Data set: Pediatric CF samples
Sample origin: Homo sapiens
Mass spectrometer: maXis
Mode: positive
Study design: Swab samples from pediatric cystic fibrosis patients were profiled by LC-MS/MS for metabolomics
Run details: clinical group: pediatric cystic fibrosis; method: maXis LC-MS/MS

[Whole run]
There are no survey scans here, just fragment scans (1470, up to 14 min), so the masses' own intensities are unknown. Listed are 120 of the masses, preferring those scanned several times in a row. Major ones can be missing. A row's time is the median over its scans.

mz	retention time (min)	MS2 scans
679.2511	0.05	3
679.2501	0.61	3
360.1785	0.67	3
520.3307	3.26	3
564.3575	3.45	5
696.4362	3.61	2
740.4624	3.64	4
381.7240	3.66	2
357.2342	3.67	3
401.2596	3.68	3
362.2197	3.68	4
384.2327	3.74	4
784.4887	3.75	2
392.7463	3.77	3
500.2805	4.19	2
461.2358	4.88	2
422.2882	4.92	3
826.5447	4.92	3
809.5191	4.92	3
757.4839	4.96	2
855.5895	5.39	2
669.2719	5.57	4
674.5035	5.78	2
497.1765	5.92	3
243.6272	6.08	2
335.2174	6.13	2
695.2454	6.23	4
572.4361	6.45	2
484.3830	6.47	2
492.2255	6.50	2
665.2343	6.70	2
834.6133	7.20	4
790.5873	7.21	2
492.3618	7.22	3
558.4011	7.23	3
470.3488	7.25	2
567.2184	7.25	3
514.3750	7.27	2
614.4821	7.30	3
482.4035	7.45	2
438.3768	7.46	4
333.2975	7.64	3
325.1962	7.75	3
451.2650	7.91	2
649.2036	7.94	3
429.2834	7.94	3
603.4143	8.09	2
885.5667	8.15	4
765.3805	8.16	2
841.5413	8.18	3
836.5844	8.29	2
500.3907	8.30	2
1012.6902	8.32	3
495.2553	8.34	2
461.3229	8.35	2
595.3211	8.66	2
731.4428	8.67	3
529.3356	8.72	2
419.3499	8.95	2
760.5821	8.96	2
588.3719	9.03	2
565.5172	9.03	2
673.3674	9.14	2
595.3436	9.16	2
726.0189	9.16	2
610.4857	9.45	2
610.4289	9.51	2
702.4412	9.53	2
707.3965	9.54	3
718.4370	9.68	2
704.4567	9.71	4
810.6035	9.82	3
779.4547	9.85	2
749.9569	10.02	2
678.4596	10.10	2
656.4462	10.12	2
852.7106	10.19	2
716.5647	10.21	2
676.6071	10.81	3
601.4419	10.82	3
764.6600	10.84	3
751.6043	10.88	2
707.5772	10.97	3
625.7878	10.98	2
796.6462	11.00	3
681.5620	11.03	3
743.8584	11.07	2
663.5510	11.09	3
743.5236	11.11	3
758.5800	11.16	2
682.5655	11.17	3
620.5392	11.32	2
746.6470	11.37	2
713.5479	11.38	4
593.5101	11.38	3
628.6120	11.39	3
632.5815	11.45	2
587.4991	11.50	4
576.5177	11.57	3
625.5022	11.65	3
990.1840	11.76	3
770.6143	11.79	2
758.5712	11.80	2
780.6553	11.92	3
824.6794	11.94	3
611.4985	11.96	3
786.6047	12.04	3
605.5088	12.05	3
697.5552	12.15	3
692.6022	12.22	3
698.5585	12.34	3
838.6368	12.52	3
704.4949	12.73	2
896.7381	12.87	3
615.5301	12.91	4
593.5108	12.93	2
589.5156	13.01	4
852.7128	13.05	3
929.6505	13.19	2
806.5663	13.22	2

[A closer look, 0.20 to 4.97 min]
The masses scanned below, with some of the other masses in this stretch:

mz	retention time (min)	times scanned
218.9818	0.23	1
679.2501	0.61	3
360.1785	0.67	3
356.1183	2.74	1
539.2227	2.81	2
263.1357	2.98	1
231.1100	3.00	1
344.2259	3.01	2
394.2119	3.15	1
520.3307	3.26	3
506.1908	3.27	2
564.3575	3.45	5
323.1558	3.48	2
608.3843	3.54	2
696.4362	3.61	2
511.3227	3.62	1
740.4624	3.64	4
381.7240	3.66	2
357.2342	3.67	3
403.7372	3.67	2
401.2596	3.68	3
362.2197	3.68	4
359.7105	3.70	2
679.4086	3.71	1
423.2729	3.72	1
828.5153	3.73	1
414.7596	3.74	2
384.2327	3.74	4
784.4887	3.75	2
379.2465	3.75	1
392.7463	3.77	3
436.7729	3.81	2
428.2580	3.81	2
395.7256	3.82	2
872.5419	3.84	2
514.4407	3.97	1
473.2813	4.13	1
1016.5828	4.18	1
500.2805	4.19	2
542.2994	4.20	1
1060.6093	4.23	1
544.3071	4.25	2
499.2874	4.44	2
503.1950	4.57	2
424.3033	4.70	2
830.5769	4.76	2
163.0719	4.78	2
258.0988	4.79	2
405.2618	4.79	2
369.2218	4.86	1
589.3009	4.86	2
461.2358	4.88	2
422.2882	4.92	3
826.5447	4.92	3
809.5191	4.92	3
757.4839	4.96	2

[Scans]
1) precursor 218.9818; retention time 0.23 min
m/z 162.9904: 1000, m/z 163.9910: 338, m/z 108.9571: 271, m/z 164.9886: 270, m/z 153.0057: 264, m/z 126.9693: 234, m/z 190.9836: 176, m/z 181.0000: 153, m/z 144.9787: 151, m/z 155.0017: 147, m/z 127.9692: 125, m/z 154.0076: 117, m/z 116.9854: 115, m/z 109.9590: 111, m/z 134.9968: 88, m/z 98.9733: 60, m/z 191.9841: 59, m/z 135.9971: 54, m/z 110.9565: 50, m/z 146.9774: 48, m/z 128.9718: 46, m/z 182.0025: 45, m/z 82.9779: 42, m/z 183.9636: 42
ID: Ion formula probably C7H4N2NaO3S+. The call may need more than this one scan. Some main peaks are unassigned, so the spectrum may be mixed.

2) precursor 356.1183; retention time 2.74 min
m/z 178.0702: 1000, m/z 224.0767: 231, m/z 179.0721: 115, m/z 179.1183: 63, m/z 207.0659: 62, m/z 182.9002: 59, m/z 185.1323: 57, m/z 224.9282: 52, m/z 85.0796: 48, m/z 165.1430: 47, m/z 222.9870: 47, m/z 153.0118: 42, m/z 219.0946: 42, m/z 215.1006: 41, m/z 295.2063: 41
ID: Tentatively CC(Nc1nc(O)c2ncn(C3OC(CO)C(O)C3O)c2n1)C(=O)O (C13H17N5O7, [M+H]+). Confidence 0.50.
Assigned peaks: 178.0702 C6H12NO5+; 179.1183 C10H15N2O+; 207.0659 C12H7N4+; 224.0767 C8H10N5O3+
Candidates for C13H17N5O7 [M+H]+, with the chance of each: CC(Nc1nc(O)c2ncn(C3OC(CO)C(O)C3O)c2n1)C(=O)O: 0.50; none of these: 0.50

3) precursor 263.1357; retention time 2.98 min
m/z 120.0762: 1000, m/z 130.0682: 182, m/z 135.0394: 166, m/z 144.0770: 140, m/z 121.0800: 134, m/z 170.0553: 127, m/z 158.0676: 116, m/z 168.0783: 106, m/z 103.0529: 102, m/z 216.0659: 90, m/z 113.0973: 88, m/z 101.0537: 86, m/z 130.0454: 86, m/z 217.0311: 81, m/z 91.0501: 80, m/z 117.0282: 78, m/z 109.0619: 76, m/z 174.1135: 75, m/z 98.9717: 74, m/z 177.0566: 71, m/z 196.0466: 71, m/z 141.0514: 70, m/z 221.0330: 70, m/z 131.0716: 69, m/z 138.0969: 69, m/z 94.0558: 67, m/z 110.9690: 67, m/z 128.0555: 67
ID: No confident match or formula.

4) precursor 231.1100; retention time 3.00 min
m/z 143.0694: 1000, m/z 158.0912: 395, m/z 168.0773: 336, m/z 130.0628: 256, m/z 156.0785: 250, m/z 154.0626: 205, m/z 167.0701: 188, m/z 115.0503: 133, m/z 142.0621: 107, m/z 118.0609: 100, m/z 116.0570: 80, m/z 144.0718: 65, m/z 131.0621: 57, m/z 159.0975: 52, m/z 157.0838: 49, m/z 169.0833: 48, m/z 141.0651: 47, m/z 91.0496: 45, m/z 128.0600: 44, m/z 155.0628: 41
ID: Mass differences fit C2H5NO2 to 156.0785.

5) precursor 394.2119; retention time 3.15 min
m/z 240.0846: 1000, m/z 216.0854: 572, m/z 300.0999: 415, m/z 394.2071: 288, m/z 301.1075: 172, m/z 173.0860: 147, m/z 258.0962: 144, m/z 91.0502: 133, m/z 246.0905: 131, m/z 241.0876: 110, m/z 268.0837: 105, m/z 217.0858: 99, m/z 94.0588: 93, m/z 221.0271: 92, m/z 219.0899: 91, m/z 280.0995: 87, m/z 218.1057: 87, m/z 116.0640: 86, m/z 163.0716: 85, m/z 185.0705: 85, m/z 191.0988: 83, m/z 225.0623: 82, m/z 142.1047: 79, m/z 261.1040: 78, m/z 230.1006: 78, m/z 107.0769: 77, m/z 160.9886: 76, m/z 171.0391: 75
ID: Ion formula probably C23H28N3O3+. This scan alone may not settle the call. Some main peaks are unassigned, so the spectrum may be mixed.

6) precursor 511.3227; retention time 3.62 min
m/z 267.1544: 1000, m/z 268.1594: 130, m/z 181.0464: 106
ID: No confident match or formula.

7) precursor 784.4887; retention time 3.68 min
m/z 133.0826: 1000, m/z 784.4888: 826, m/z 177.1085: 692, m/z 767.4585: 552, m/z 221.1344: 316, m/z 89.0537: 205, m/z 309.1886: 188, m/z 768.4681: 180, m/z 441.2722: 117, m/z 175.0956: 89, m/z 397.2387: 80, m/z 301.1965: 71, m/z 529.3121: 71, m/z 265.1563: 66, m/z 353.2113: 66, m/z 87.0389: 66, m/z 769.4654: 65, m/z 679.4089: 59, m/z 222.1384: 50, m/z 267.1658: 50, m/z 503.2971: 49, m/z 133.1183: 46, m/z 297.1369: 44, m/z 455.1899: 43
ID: Ion formula probably C34H74NO18+. This scan alone may not settle the call.

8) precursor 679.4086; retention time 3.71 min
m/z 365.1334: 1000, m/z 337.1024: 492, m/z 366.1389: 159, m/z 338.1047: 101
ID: Ion formula probably C30H63O16+. This ion alone may not settle the call.

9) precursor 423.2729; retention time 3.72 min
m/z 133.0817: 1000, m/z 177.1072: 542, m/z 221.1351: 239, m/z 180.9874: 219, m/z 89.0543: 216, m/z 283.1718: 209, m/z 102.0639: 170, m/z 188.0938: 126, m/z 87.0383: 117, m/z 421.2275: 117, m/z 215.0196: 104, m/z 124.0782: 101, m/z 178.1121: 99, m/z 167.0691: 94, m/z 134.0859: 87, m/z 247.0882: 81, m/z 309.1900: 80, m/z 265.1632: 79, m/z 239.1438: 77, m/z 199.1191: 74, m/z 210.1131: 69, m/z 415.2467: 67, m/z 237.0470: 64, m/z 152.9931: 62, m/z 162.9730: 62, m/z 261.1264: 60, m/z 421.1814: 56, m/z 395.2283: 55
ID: Ion formula probably C24H39O6+. Some main peaks are unassigned, so the spectrum may be mixed.

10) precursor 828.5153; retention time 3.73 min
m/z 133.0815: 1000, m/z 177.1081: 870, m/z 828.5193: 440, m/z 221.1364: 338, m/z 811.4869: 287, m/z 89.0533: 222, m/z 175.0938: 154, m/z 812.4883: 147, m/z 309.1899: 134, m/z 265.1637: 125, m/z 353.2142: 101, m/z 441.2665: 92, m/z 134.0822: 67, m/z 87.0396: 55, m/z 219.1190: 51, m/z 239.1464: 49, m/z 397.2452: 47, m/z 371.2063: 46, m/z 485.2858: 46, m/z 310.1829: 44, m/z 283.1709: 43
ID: Ion formula probably C36H78NO19+. This scan alone may not settle the call. Some main peaks are unassigned, so the spectrum may be mixed.

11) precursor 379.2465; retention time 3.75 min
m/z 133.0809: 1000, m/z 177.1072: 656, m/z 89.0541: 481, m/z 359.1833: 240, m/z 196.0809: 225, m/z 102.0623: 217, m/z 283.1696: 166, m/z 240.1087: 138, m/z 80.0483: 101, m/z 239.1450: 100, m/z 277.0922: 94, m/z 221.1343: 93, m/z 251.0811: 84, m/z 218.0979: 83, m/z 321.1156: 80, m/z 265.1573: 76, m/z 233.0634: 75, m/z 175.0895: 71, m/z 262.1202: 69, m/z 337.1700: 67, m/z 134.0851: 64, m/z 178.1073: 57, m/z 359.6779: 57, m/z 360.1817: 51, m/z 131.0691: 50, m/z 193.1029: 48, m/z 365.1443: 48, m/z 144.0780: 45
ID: Ion formula probably C22H35O5+. Some main peaks are unassigned, so the spectrum may be mixed.

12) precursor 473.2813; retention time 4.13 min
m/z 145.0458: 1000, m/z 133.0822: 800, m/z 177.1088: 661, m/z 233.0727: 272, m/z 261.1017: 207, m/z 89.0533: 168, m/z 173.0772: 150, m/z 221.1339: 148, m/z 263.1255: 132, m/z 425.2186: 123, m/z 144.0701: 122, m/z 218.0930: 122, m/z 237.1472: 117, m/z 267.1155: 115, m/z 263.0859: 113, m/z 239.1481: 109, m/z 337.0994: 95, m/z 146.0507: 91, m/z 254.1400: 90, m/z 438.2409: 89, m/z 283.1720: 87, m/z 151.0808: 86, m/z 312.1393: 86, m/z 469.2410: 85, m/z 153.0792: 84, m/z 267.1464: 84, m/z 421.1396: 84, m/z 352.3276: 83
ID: No confident match or formula.

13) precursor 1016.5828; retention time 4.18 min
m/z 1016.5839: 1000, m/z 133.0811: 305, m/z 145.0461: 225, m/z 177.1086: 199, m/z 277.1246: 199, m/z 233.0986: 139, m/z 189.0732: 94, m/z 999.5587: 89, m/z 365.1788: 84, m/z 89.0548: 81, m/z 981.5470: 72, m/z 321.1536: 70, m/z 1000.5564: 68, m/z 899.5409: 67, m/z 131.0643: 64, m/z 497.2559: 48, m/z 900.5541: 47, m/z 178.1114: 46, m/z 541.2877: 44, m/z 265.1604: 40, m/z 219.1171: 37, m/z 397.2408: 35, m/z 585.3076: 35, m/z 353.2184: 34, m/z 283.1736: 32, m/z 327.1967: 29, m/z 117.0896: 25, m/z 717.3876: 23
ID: Mass differences fit NH3 to 999.5587, H2O + NH3 to 981.5470.

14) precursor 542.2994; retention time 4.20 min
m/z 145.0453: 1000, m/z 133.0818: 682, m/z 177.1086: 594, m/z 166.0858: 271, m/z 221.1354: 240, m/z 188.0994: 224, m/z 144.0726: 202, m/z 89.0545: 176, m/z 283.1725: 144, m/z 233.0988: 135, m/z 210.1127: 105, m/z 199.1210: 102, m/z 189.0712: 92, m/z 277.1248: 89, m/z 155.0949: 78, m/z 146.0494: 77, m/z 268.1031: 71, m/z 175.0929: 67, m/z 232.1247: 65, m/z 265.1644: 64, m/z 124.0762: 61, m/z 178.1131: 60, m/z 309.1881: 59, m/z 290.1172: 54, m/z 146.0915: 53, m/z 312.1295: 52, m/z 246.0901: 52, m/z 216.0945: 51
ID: Low-mass fragments fit 146.0915 C5H12N3O2+, 124.0762 C7H10NO+.

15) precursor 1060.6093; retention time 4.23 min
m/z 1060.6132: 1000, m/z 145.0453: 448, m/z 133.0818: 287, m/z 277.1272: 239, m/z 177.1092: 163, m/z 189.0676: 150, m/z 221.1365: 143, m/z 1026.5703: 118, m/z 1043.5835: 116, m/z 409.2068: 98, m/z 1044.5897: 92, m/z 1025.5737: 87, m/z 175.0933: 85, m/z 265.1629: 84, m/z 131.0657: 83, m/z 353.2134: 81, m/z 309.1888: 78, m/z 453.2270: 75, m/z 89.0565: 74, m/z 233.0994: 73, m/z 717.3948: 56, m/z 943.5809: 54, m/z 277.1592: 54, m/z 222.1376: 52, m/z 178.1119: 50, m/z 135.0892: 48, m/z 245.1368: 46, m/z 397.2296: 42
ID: Mass differences fit NH3 to 1043.5835, H2O + NH3 to 1025.5737.

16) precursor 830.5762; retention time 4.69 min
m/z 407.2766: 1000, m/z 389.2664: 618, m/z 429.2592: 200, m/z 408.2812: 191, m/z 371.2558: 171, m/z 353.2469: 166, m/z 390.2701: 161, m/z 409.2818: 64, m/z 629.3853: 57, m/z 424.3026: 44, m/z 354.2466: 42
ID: Tentatively 3-alpha-7-beta-12-keto, CC(CCC(=O)O)C1CCC2C3C(O)CC4CC(O)CCC4(C)C3CC(=O)C12C (C24H38O5, [2M+NH4]+). This ion alone may not settle the call. Confidence 0.56.
Assigned peaks: 353.2469 C24H33O2+; 354.2466 C16H36NO7+; 371.2558 C24H35O3+; 389.2664 C24H37O4+; 407.2766 C24H39O5+; 424.3026 C24H42NO5+

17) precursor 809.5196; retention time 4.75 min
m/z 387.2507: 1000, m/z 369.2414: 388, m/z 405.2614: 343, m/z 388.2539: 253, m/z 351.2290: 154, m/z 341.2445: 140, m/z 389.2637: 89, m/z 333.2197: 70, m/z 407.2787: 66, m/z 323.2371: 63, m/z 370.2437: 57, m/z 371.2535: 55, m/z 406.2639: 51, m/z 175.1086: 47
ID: Composition C48H73O10+; not identified further. Confidence 1.00.
Assigned peaks: 323.2371 C23H31O+; 333.2197 C24H29O+; 351.2290 C24H31O2+; 369.2414 C24H33O3+; 387.2507 C24H35O4+; 405.2614 C24H37O5+; 407.2787 C24H39O5+

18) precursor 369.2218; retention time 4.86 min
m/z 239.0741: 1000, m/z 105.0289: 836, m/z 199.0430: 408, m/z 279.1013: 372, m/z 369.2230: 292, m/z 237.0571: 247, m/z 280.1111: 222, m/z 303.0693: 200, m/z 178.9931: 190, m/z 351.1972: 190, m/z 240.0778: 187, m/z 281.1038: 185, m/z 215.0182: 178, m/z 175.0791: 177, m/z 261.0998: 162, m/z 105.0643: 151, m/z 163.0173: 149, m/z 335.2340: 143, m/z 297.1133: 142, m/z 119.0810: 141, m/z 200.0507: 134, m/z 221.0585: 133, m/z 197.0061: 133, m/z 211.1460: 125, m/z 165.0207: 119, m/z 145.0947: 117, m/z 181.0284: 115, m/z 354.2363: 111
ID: Mass differences fit H2S to 335.2340. Low-mass fragments fit 119.0810 C4H11N2O2+.

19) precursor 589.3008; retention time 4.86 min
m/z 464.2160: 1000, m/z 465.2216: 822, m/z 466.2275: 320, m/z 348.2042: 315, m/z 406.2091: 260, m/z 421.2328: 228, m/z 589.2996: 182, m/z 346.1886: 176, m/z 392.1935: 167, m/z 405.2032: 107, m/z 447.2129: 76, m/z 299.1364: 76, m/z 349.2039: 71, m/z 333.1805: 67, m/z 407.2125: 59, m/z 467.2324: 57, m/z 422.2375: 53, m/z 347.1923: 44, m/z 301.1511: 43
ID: C33H41N4O6+; most likely C33H40N4O6 as [M+H]+. No structure assigned. Confidence 0.87.
Assigned peaks: 333.1805 C18H25N2O4+; 346.1886 C22H24N3O+; 392.1935 C20H28N2O6+•; 406.2091 C21H30N2O6+•; 421.2328 C22H33N2O6+; 464.2160 C26H30N3O5+; 589.2996 precursor
Candidates for C33H40N4O6 [M+H]+, with the chance of each: CC=C1C(=CC2=NC(=Cc3[nH]c(CC4NC(=O)C(CC)=C4C)c(C)c3CCC(=O)O)C(CCC(=O)O)=C2C)NC(=O)C1C (in silico): 0.13; none of these: 0.87

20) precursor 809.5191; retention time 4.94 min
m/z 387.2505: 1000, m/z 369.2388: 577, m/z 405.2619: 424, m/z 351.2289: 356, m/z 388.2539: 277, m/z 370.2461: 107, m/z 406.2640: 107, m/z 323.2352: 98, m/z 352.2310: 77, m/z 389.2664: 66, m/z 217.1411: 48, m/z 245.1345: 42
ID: [2M+H]+ of 3a-7,12-diketo-cholanic-acid (C24H36O5); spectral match. CC(CCC(=O)O)C1CCC2C3C(=O)CC4CC(O)CCC4(C)C3CC(=O)C12C.
Assigned peaks: 323.2352 C23H31O+; 387.2505 C24H35O4+; 405.2619 C24H37O5+

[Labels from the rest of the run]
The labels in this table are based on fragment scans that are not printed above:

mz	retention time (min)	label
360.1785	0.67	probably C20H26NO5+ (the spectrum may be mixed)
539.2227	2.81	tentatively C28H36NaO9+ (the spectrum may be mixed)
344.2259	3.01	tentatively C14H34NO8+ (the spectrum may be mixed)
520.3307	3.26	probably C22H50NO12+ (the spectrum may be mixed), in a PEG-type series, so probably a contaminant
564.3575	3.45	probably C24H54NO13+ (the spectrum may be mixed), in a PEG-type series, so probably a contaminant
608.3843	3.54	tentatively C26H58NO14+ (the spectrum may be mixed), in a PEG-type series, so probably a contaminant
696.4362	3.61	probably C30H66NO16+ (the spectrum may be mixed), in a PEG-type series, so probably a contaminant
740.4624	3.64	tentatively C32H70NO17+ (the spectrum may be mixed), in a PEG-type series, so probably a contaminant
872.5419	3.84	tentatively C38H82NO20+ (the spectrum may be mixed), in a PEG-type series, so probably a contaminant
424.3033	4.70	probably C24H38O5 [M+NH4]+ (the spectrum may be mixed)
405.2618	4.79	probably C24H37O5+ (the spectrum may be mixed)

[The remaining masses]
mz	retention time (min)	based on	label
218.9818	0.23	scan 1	tentatively C7H4N2NaO3S+ (the spectrum may be mixed)
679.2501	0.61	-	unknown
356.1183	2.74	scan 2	tentatively CC(Nc1nc(O)c2ncn(C3OC(CO)C(O)C3O)c2n1)C(=O)O, C13H17N5O7 [M+H]+
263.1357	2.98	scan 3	unknown
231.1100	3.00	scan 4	unknown
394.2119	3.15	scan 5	tentatively C23H28N3O3+ (the spectrum may be mixed)
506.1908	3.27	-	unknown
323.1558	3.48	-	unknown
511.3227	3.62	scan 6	unknown
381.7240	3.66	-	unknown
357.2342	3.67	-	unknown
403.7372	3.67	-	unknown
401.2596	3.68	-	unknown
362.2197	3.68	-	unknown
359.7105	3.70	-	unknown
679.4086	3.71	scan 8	tentatively C30H63O16+
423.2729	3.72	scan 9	tentatively C24H39O6+ (the spectrum may be mixed)
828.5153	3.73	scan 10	tentatively C36H78NO19+ (the spectrum may be mixed), in a PEG-type series, so probably a contaminant
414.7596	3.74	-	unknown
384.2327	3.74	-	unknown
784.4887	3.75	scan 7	tentatively C34H74NO18+, in a PEG-type series, so probably a contaminant
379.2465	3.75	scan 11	tentatively C22H35O5+ (the spectrum may be mixed)
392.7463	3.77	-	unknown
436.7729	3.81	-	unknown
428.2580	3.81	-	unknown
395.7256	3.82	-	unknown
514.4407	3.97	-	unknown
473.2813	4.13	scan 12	unknown
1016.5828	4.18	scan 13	unknown
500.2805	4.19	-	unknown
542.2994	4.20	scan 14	unknown
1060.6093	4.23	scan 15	unknown
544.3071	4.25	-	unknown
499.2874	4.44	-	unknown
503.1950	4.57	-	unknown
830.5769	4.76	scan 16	tentatively 3-alpha-7-beta-12-keto, C24H38O5 [2M+NH4]+
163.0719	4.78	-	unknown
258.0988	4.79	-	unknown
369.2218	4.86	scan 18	unknown
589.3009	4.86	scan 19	probably C33H40N4O6 [M+H]+
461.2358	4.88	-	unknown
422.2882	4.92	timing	probably [M+NH4]+ of the molecule that gives 809.5191 (putatively 3a-7,12-diketo-cholanic-acid)
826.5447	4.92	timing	probably [2M+NH4]+ of the molecule that gives 809.5191 (putatively 3a-7,12-diketo-cholanic-acid)
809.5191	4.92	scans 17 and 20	putatively 3a-7,12-diketo-cholanic-acid, C24H36O5 [2M+H]+
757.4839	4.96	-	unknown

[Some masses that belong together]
- At 4.92 min, 3 masses probably come from one molecule, putatively 3a-7,12-diketo-cholanic-acid (C24H36O5): 809.5191 [2M+H]+, 422.2882 [M+NH4]+ and 826.5447 [2M+NH4]+.